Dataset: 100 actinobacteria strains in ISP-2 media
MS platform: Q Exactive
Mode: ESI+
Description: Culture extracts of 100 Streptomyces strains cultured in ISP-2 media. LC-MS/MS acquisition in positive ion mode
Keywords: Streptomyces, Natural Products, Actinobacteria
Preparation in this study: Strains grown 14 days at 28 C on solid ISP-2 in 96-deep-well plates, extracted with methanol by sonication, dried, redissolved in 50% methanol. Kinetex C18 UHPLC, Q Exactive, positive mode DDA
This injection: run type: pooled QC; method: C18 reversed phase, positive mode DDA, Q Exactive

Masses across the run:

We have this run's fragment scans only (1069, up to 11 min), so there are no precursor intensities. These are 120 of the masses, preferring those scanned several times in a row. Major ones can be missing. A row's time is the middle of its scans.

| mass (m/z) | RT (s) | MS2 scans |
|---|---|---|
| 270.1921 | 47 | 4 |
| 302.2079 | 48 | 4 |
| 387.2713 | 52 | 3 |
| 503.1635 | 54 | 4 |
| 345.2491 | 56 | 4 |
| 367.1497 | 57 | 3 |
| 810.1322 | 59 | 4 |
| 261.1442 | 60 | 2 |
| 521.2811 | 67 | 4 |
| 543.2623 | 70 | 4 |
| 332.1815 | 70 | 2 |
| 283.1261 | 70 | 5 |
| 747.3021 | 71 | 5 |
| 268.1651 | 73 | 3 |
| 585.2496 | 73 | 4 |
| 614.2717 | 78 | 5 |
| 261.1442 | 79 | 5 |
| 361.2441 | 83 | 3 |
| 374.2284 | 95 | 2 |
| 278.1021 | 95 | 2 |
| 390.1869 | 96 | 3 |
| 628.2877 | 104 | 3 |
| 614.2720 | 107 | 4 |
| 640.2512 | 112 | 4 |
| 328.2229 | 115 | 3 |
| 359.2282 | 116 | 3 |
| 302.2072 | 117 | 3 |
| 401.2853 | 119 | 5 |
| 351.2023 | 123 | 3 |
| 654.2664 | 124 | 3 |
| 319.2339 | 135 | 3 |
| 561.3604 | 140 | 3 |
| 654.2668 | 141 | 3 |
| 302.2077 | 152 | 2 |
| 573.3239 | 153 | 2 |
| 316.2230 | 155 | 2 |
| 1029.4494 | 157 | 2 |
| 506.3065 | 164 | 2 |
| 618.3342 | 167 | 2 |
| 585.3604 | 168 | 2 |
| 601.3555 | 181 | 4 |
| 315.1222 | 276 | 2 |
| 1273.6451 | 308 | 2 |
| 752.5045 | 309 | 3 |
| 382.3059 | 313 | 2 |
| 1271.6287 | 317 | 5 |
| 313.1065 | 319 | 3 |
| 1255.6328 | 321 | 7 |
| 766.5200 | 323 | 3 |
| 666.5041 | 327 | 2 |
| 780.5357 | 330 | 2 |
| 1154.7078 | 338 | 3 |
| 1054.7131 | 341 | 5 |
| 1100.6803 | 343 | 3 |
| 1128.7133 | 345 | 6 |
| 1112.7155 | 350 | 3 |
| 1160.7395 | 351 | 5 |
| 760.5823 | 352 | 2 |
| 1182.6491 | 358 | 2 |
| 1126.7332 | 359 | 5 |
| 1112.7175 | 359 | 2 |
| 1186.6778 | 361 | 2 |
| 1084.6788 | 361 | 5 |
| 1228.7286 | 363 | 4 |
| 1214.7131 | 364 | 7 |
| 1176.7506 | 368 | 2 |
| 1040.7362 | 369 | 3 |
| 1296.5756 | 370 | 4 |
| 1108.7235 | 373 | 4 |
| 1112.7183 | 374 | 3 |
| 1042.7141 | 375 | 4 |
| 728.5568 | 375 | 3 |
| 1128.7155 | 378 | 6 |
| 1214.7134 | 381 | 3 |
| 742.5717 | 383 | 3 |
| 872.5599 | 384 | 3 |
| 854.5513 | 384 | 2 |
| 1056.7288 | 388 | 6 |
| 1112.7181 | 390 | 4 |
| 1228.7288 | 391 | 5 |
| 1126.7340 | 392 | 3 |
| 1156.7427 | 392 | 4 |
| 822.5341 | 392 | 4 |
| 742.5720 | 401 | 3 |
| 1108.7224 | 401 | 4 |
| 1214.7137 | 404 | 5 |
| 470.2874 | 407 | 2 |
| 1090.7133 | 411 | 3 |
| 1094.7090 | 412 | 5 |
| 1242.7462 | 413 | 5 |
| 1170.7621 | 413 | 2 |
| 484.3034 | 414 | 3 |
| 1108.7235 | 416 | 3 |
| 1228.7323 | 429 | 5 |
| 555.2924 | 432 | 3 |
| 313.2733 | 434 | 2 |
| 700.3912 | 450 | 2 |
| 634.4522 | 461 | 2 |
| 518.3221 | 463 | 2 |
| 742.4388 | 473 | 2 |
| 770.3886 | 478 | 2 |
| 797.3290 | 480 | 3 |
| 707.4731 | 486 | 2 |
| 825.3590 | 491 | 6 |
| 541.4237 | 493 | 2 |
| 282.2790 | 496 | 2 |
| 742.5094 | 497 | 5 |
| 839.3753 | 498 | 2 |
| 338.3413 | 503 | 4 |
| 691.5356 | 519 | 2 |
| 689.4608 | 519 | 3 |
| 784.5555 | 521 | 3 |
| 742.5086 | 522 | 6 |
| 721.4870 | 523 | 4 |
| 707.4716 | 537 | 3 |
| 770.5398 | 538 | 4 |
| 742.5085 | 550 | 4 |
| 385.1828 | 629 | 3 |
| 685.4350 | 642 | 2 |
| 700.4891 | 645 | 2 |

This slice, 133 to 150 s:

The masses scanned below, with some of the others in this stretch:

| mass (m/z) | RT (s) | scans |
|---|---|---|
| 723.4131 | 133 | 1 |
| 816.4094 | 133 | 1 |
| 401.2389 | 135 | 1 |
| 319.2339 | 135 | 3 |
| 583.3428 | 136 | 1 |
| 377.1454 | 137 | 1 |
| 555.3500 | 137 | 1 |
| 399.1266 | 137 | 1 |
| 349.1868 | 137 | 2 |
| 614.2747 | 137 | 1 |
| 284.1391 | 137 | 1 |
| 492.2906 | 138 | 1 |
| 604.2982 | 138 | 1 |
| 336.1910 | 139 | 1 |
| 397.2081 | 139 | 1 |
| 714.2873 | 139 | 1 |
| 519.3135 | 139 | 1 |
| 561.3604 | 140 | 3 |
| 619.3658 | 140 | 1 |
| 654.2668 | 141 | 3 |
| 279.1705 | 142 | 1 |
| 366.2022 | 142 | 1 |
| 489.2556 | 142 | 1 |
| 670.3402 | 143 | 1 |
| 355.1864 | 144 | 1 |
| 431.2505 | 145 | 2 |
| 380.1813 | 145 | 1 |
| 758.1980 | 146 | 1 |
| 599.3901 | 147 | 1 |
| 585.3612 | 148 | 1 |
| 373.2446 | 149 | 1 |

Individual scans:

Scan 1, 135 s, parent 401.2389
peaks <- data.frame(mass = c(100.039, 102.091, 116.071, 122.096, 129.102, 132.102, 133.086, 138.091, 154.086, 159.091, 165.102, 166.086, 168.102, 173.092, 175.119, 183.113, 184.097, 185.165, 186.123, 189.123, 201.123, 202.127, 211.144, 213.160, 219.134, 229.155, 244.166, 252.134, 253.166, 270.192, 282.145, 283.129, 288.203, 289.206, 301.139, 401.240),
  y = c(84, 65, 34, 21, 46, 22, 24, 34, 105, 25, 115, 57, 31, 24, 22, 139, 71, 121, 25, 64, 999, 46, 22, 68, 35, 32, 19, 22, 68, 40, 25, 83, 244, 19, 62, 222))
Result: Composition C18H33N4O6+; not identified further. (p = 1.00).
Peak assignments:
  401.240: C18H33N4O6+ (precursor)
  301.139: C13H21N2O6+
  283.129: C13H19N2O5+
  253.166: C12H21N4O2+
  213.160: C11H21N2O2+
  201.123: C9H17N2O3+
  189.123: C8H17N2O3+
  185.165: C10H21N2O+
  184.097: C9H14NO3+
  183.113: C9H15N2O2+
  166.086: C9H12NO2+
  165.102: C9H13N2O+
  154.086: C8H12NO2+
  129.102: C6H13N2O+
  102.091: C5H12NO+
  100.039: C4H6NO2+

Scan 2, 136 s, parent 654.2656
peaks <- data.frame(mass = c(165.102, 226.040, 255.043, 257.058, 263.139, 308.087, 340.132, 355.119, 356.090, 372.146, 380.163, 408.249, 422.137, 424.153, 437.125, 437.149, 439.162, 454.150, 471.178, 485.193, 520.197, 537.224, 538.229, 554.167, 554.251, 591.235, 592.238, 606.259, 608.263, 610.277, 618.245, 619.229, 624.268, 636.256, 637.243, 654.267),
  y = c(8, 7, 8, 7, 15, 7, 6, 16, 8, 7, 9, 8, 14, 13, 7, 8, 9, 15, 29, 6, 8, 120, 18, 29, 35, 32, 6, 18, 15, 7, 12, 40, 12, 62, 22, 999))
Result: Mass differences fit H2O to 636.256, H2O + NH3 to 619.229, 2 H2O to 618.245. Small ions: 165.102 C9H13N2O+. Candidate ion formulas, none certain: C34H36N7O7+, score 0.12.

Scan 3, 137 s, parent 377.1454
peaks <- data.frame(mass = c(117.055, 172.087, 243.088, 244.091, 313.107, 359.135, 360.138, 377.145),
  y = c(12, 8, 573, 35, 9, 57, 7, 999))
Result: Likely Riboflavin, Cc1cc2nc3c(=O)[nH]c(=O)nc-3n(CC(O)C(O)C(O)CO)c2cc1C (C17H20N4O6, [M+H]+). (p = 0.90).
Peak assignments:
  377.145: C17H21N4O6+ (precursor)
  359.135: C17H19N4O5+ loss of H2O
  243.088: C12H11N4O2+ from *n1c2nc(=O)[nH]c(=O)c-2nc2cc(C)c(C)cc21
Structure candidates for C17H20N4O6 [M+H]+, most likely first:
  Riboflavin, Cc1cc2nc3c(=O)[nH]c(=O)nc-3n(CC(O)C(O)C(O)CO)c2cc1C, p=0.90
  none of these, p=0.10

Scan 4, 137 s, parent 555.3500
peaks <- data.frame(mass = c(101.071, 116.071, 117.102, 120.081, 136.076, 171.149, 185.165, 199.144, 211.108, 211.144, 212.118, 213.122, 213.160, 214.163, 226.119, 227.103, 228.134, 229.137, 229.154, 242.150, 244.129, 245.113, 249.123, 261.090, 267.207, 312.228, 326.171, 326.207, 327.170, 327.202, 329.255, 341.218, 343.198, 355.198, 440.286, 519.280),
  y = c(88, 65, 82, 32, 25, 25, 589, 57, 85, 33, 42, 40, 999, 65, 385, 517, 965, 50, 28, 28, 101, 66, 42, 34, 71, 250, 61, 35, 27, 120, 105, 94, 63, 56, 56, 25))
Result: C26H47N6O7+; most likely C26H46N6O7 as [M+H]+. No structure assigned. (p = 1.00).
Peak assignments:
  440.286: C21H38N5O5+
  355.198: C16H27N4O5+
  343.198: C15H27N4O5+
  341.218: C16H29N4O4+
  329.255: C16H33N4O3+
  327.202: C15H27N4O4+
  326.171: C15H24N3O5+
  312.228: C16H30N3O3+
  267.207: C15H27N2O2+
  249.123: C13H17N2O3+
  245.113: C10H17N2O5+
  244.129: C10H18N3O4+
  228.134: C10H18N3O3+
  227.103: C10H15N2O4+
  226.119: C10H16N3O3+
  213.160: C11H21N2O2+
  212.118: C13H14N3+
  211.108: C10H15N2O3+
  199.144: C10H19N2O2+
  185.165: C10H21N2O+
  117.102: C5H13N2O+
  116.071: C5H10NO2+
  101.071: C4H9N2O+

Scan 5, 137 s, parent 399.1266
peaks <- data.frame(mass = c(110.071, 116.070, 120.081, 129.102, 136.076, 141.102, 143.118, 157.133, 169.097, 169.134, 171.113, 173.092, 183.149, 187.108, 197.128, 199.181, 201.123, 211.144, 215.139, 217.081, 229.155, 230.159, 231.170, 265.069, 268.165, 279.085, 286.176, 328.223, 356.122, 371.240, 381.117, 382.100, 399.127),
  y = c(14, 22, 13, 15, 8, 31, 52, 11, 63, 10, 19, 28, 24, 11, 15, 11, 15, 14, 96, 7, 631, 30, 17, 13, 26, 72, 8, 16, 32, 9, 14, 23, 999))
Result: Elutes with scan 3, and the two masses fit one molecule, C17H20N4O6, as [M+H]+ there and [M+Na]+ here. The ion is then C17H20N4NaO6+.

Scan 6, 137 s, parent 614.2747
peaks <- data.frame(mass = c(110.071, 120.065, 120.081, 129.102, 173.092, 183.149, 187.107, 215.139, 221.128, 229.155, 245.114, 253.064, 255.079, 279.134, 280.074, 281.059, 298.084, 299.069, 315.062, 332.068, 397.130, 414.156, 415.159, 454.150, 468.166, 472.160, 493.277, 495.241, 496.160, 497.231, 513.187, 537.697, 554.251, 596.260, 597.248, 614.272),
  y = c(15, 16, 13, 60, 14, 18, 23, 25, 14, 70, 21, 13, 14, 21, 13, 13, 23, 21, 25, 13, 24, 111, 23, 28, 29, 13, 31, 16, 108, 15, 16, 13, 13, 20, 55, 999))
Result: Mass differences fit NH3 to 597.248. Small ions: 173.092 C7H13N2O3+, 129.102 C6H13N2O+, 120.081 C8H10N+, 120.065 C4H10NO3+, 110.071 C5H8N3+.

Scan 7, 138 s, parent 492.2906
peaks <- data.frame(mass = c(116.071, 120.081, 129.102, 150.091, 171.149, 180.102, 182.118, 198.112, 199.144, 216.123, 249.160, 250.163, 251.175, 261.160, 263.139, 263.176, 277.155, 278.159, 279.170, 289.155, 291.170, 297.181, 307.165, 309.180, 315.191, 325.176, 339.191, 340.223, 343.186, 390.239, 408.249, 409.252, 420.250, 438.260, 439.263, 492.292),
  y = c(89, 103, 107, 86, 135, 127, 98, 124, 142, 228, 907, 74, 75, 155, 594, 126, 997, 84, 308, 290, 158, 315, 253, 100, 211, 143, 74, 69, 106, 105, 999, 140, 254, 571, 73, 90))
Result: Mass differences fit 3 H2O to 438.260. Small ions: 171.149 C9H19N2O+, 150.091 C9H12NO+, 129.102 C6H13N2O+, 120.081 C8H10N+, 116.071 C5H10NO2+.

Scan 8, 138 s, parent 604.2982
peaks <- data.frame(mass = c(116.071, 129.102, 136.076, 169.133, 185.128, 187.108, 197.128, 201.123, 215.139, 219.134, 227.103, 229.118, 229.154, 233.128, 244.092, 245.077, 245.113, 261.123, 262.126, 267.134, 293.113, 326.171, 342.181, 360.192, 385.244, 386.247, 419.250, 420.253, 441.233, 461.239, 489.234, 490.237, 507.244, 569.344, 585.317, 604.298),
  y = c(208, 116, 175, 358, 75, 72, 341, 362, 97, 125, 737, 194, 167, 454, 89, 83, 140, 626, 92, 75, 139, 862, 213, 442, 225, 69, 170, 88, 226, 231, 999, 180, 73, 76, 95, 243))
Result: Likely beta-casochemotide-1, CC(C)C(NC(=O)C1CCCN1C(=O)C(N)Cc1ccc(O)cc1)C(=O)NC(CCC(=O)O)C(=O)N1CCCC1C(=O)O or a close isomer (C29H41N5O9, [M+H]+). (p = 0.71).
Peak assignments:
  604.298: C29H42N5O9+ (precursor)
  507.244: C24H35N4O8+ loss of C5H7NO
  489.234: C24H33N4O7+
  461.239: C23H33N4O6+
  441.233: C20H33N4O7+
  420.253: C27H34NO3+
  419.250: C18H35N4O7+
  360.192: C19H26N3O4+
  342.181: C19H24N3O3+
  326.171: C15H24N3O5+
  293.113: C14H17N2O5+
  267.134: C13H19N2O4+
  261.123: C14H17N2O3+
  245.113: C10H17N2O5+
  245.077: C9H13N2O6+
  244.092: C9H14N3O5+
  233.128: C13H17N2O2+
  229.154: C11H21N2O3+
  229.118: C10H17N2O4+
  227.103: C10H15N2O4+
  219.134: C9H19N2O4+
  215.139: C10H19N2O3+
  201.123: C9H17N2O3+
  197.128: C10H17N2O2+
  187.108: C8H15N2O3+
  185.128: C9H17N2O2+
  169.133: C9H17N2O+
  136.076: C8H10NO+
  129.102: C6H13N2O+
  116.071: C5H10NO2+

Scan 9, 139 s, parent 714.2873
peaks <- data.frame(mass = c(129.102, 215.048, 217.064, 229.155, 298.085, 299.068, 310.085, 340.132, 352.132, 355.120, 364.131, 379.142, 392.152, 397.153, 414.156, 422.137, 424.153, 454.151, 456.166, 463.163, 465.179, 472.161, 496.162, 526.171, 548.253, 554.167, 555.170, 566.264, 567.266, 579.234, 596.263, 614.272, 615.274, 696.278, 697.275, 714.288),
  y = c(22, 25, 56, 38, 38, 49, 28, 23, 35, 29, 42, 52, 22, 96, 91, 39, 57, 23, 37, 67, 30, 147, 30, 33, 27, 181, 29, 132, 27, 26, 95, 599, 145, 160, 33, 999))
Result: Mass differences fit H2O to 696.278.

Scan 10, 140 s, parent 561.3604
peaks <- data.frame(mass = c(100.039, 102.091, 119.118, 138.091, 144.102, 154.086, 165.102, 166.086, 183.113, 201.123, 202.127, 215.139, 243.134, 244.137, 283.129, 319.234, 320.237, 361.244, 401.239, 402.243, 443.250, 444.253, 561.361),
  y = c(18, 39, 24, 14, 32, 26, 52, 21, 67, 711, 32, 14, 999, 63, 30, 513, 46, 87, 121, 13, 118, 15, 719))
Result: [M+H]+ of deferoxamine (C25H48N6O8); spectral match. CC(=O)N(O)CCCCCNC(=O)CCC(=O)N(O)CCCCCNC(=O)CCC(=O)N(O)CCCCCN.
Peak assignments:
  561.361: C25H49N6O8+ (precursor)
  443.250: C20H35N4O7+
  401.239: C18H33N4O6+
  361.244: C16H33N4O5+
  319.234: C14H31N4O4+ from *N(O)CCCCCNC(=O)CCC(=O)N(O)CCCCCN
  283.129: C13H19N2O5+
  243.134: C11H19N2O4+ from *C(=O)CCC(=O)NCCCCCN(O)C(C)=O
  201.123: C9H17N2O3+
  183.113: C9H15N2O2+
  166.086: C9H12NO2+
  165.102: C9H13N2O+
  154.086: C8H12NO2+
  144.102: C7H14NO2+ from *CCCCCN(O)C(C)=O
  138.091: C8H12NO+
  119.118: C5H15N2O+ from *N(O)CCCCCN
  102.091: C5H12NO+
  100.039: C4H6NO2+

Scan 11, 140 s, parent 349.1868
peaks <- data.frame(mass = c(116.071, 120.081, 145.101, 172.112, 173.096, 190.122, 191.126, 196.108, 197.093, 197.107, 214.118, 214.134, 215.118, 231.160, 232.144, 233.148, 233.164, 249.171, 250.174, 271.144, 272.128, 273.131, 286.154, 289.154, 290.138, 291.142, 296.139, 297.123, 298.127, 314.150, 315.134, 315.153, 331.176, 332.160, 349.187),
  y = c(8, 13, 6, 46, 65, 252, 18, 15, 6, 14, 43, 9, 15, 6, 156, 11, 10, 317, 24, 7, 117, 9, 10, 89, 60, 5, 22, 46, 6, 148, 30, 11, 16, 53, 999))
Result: C17H25N4O4+; most likely C17H24N4O4 as [M+H]+. No structure assigned. (p = 0.98).
Peak assignments:
  349.187: C17H25N4O4+ (precursor)
  332.160: C17H22N3O4+ loss of NH3
  331.176: C17H23N4O3+ loss of H2O
  314.150: C17H20N3O3+ loss of H2O + NH3
  296.139: C17H18N3O2+ loss of 2 H2O + NH3
  290.138: C16H20NO4+ loss of CH5N3
  289.154: C16H21N2O3+ loss of CH4N2O
  272.128: C16H18NO3+ loss of CH7N3O
  249.171: C13H21N4O+
  232.144: C13H18N3O+
  215.118: C13H15N2O+
  214.118: C9H16N3O3+
  197.107: C13H13N2+
  196.108: C9H14N3O2+
  190.122: C12H16NO+
  173.096: C12H13O+
  172.112: C12H14N+
  120.081: C8H10N+

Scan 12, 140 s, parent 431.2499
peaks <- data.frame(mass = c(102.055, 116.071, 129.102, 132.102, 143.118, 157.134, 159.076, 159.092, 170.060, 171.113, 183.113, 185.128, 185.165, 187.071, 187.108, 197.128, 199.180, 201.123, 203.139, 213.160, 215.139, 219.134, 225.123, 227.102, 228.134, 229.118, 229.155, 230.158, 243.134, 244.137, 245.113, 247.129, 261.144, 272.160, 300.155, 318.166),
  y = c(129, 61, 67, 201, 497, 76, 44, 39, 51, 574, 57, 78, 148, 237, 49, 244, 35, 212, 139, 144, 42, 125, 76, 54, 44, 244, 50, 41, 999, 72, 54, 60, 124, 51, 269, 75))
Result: C19H35N4O7+; most likely C19H34N4O7 as [M+H]+. No structure assigned. (p = 0.88).
Peak assignments:
  318.166: C13H24N3O6+
  300.155: C13H22N3O5+
  272.160: C12H22N3O4+
  261.144: C11H21N2O5+
  247.129: C10H19N2O5+
  245.113: C10H17N2O5+
  243.134: C11H19N2O4+
  229.155: C11H21N2O3+
  229.118: C10H17N2O4+
  228.134: C10H18N3O3+
  227.102: C10H15N2O4+
  225.123: C11H17N2O3+
  219.134: C9H19N2O4+
  215.139: C10H19N2O3+
  213.160: C11H21N2O2+
  203.139: C9H19N2O3+
  201.123: C9H17N2O3+
  197.128: C10H17N2O2+
  187.108: C8H15N2O3+
  187.071: C7H11N2O4+
  185.165: C10H21N2O+
  185.128: C9H17N2O2+
  183.113: C9H15N2O2+
  171.113: C8H15N2O2+
  170.060: C11H8NO+
  159.076: C6H11N2O3+
  157.134: C8H17N2O+
  143.118: C7H15N2O+
  132.102: C6H14NO2+
  129.102: C6H13N2O+
  116.071: C5H10NO2+
  102.055: C4H8NO2+

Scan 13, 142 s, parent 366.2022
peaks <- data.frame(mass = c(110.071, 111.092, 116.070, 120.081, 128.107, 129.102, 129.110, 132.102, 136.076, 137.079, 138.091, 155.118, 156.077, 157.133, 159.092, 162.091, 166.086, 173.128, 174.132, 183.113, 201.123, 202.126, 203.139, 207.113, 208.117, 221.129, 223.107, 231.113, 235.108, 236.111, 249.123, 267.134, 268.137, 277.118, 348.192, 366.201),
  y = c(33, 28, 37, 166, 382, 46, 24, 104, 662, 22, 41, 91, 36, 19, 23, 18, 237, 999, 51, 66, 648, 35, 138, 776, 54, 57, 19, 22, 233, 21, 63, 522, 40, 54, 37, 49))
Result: [M+H]+ of C18H27N3O5; a weak lead is Val-Thr-Phe, CC(C)C(N)C(=O)NC(C(=O)NC(Cc1ccccc1)C(=O)O)C(C)O or something close to it. A better scan would help confirm this. (p = 0.51).
Peak assignments:
  366.201: C18H28N3O5+ (precursor)
  277.118: C14H17N2O4+ loss of C4H11NO
  267.134: C13H19N2O4+ loss of C5H9NO
  249.123: C13H17N2O3+
  235.108: C12H15N2O3+
  221.129: C12H17N2O2+
  207.113: C11H15N2O2+
  203.139: C9H19N2O3+
  201.123: C9H17N2O3+
  183.113: C9H15N2O2+
  173.128: C8H17N2O2+
  166.086: C9H12NO2+
  155.118: C8H15N2O+
  138.091: C8H12NO+
  136.076: C8H10NO+
  132.102: C6H14NO2+
  129.102: C6H13N2O+
  128.107: C7H14NO+
  120.081: C8H10N+
Structure candidates for C18H27N3O5 [M+H]+, most likely first:
  Val-Thr-Phe, CC(C)C(N)C(=O)NC(C(=O)NC(Cc1ccccc1)C(=O)O)C(C)O, p=0.36
  none of these, p=0.64

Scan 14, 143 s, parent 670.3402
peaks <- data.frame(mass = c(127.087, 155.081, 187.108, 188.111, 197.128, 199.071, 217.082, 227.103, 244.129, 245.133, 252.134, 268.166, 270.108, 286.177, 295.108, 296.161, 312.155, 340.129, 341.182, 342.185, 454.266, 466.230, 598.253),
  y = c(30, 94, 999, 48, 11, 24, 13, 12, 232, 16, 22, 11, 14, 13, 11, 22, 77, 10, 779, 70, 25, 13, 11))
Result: Small ions: 155.081 C7H11N2O2+. Candidate ion formulas, none certain: C29H48N7O11+, score 0.15.

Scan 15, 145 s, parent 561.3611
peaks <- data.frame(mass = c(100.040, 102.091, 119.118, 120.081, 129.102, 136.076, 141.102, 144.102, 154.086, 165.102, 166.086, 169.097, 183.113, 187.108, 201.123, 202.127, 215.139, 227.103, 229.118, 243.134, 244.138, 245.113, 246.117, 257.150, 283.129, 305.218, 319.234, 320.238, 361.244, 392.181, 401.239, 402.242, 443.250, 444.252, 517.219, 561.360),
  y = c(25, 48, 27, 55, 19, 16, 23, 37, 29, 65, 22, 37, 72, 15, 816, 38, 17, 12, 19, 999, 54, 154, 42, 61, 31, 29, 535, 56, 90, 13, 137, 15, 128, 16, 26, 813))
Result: Neutral formula C25H48N6O8 ([M+H]+); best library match deferoxamine, SMILES CC(=O)N(O)CCCCCNC(=O)CCC(=O)N(O)CCCCCNC(=O)CCC(=O)N(O)CCCCCN.
Peak assignments:
  561.360: C25H49N6O8+ (precursor)
  443.250: C20H35N4O7+
  401.239: C18H33N4O6+
  361.244: C16H33N4O5+
  319.234: C14H31N4O4+ from *N(O)CCCCCNC(=O)CCC(=O)N(O)CCCCCN
  283.129: C13H19N2O5+
  243.134: C11H19N2O4+ from *C(=O)CCC(=O)NCCCCCN(O)C(C)=O
  201.123: C9H17N2O3+
  183.113: C9H15N2O2+
  166.086: C9H12NO2+
  165.102: C9H13N2O+
  154.086: C8H12NO2+
  144.102: C7H14NO2+ from *CCCCCN(O)C(C)=O
  119.118: C5H15N2O+ from *N(O)CCCCCN
  102.091: C5H12NO+
  100.040: C4H6NO2+

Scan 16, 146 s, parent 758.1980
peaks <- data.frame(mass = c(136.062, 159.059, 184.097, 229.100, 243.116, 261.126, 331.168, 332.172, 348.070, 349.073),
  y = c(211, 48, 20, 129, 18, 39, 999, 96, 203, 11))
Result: Composition C25H42N7O14P2S+; not identified further. (p = 0.94).
Peak assignments:
  159.059: C6H11N2OS+
  136.062: C5H6N5+

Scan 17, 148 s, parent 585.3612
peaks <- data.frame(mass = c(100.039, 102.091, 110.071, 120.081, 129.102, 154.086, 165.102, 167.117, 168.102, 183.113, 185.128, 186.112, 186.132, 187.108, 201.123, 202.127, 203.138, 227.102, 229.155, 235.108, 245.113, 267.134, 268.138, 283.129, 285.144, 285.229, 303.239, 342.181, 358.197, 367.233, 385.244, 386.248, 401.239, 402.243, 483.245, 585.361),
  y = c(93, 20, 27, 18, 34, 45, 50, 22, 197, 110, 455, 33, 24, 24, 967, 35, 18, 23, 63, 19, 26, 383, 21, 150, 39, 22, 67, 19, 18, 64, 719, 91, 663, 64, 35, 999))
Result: [M+H]+ of C27H48N6O8. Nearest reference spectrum dehydroxynocardamine, O=C1CCC(=O)NCCCCCN(O)C(=O)CCC(=O)NCCCCCNC(=O)CCC(=O)NCCCCCN1O; the fit is partial, so an isomer is as likely.
Peak assignments:
  585.361: C27H49N6O8+ (precursor)
  401.239: C18H33N4O6+
  385.244: C18H33N4O5+
  303.239: C14H31N4O3+
  285.229: C14H29N4O2+
  285.144: C13H21N2O5+
  283.129: C13H19N2O5+
  267.134: C13H19N2O4+
  203.138: C9H19N2O3+
  201.123: C9H17N2O3+
  186.112: C9H16NO3+
  185.128: C9H17N2O2+
  183.113: C9H15N2O2+
  168.102: C9H14NO2+
  167.117: C9H15N2O+
  165.102: C9H13N2O+
  154.086: C8H12NO2+
  102.091: C5H12NO+
  100.039: C4H6NO2+

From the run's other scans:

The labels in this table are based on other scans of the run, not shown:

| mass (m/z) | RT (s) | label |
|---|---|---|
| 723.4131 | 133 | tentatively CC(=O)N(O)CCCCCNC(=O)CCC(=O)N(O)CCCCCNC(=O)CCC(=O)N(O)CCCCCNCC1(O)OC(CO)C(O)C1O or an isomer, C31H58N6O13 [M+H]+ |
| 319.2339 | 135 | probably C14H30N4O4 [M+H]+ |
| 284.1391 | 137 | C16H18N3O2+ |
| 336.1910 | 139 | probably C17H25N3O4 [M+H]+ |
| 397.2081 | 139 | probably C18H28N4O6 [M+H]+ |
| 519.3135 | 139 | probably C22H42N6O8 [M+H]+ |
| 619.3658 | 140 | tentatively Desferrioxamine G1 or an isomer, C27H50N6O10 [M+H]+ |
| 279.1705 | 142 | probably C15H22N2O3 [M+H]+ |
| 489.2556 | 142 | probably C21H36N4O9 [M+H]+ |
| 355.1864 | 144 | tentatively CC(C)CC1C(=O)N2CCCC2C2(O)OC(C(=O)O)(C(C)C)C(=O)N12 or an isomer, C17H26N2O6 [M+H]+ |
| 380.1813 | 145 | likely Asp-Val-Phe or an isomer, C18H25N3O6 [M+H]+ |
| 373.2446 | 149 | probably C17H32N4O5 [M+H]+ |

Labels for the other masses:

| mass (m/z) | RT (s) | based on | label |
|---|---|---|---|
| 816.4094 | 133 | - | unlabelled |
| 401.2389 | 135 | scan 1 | C18H33N4O6+ |
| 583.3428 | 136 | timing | probably [M+Na]+ of the molecule that gives 561.3604 (putatively deferoxamine) |
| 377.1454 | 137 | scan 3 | likely Riboflavin, C17H20N4O6 [M+H]+ |
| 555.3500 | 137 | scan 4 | probably C26H46N6O7 [M+H]+ |
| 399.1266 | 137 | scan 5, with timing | probably [M+Na]+ of the molecule that gives 377.1454 (likely Riboflavin) |
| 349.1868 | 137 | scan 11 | probably C17H24N4O4 [M+H]+ |
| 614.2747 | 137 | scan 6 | unlabelled |
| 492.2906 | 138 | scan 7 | unlabelled |
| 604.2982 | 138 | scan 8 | likely beta-casochemotide-1 or an isomer, C29H41N5O9 [M+H]+ |
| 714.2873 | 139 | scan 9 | unlabelled |
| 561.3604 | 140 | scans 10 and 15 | putatively deferoxamine, C25H48N6O8 [M+H]+ |
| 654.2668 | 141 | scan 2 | unlabelled |
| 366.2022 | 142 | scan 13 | tentatively Val-Thr-Phe or an isomer, C18H27N3O5 [M+H]+ |
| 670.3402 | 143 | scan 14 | unlabelled |
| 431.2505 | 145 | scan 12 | probably C19H34N4O7 [M+H]+ |
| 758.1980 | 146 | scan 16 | C25H42N7O14P2S+ |
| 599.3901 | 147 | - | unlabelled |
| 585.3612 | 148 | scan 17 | tentatively dehydroxynocardamine or an isomer, C27H48N6O8 [M+H]+ |

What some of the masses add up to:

- At 137 s, 2 masses probably come from one molecule, likely Riboflavin (C17H20N4O6): 377.1454 [M+H]+ and 399.1266 [M+Na]+.
- At 140 s, 2 masses probably come from one molecule, putatively deferoxamine (C25H48N6O8): 561.3604 [M+H]+ and 583.3428 [M+Na]+.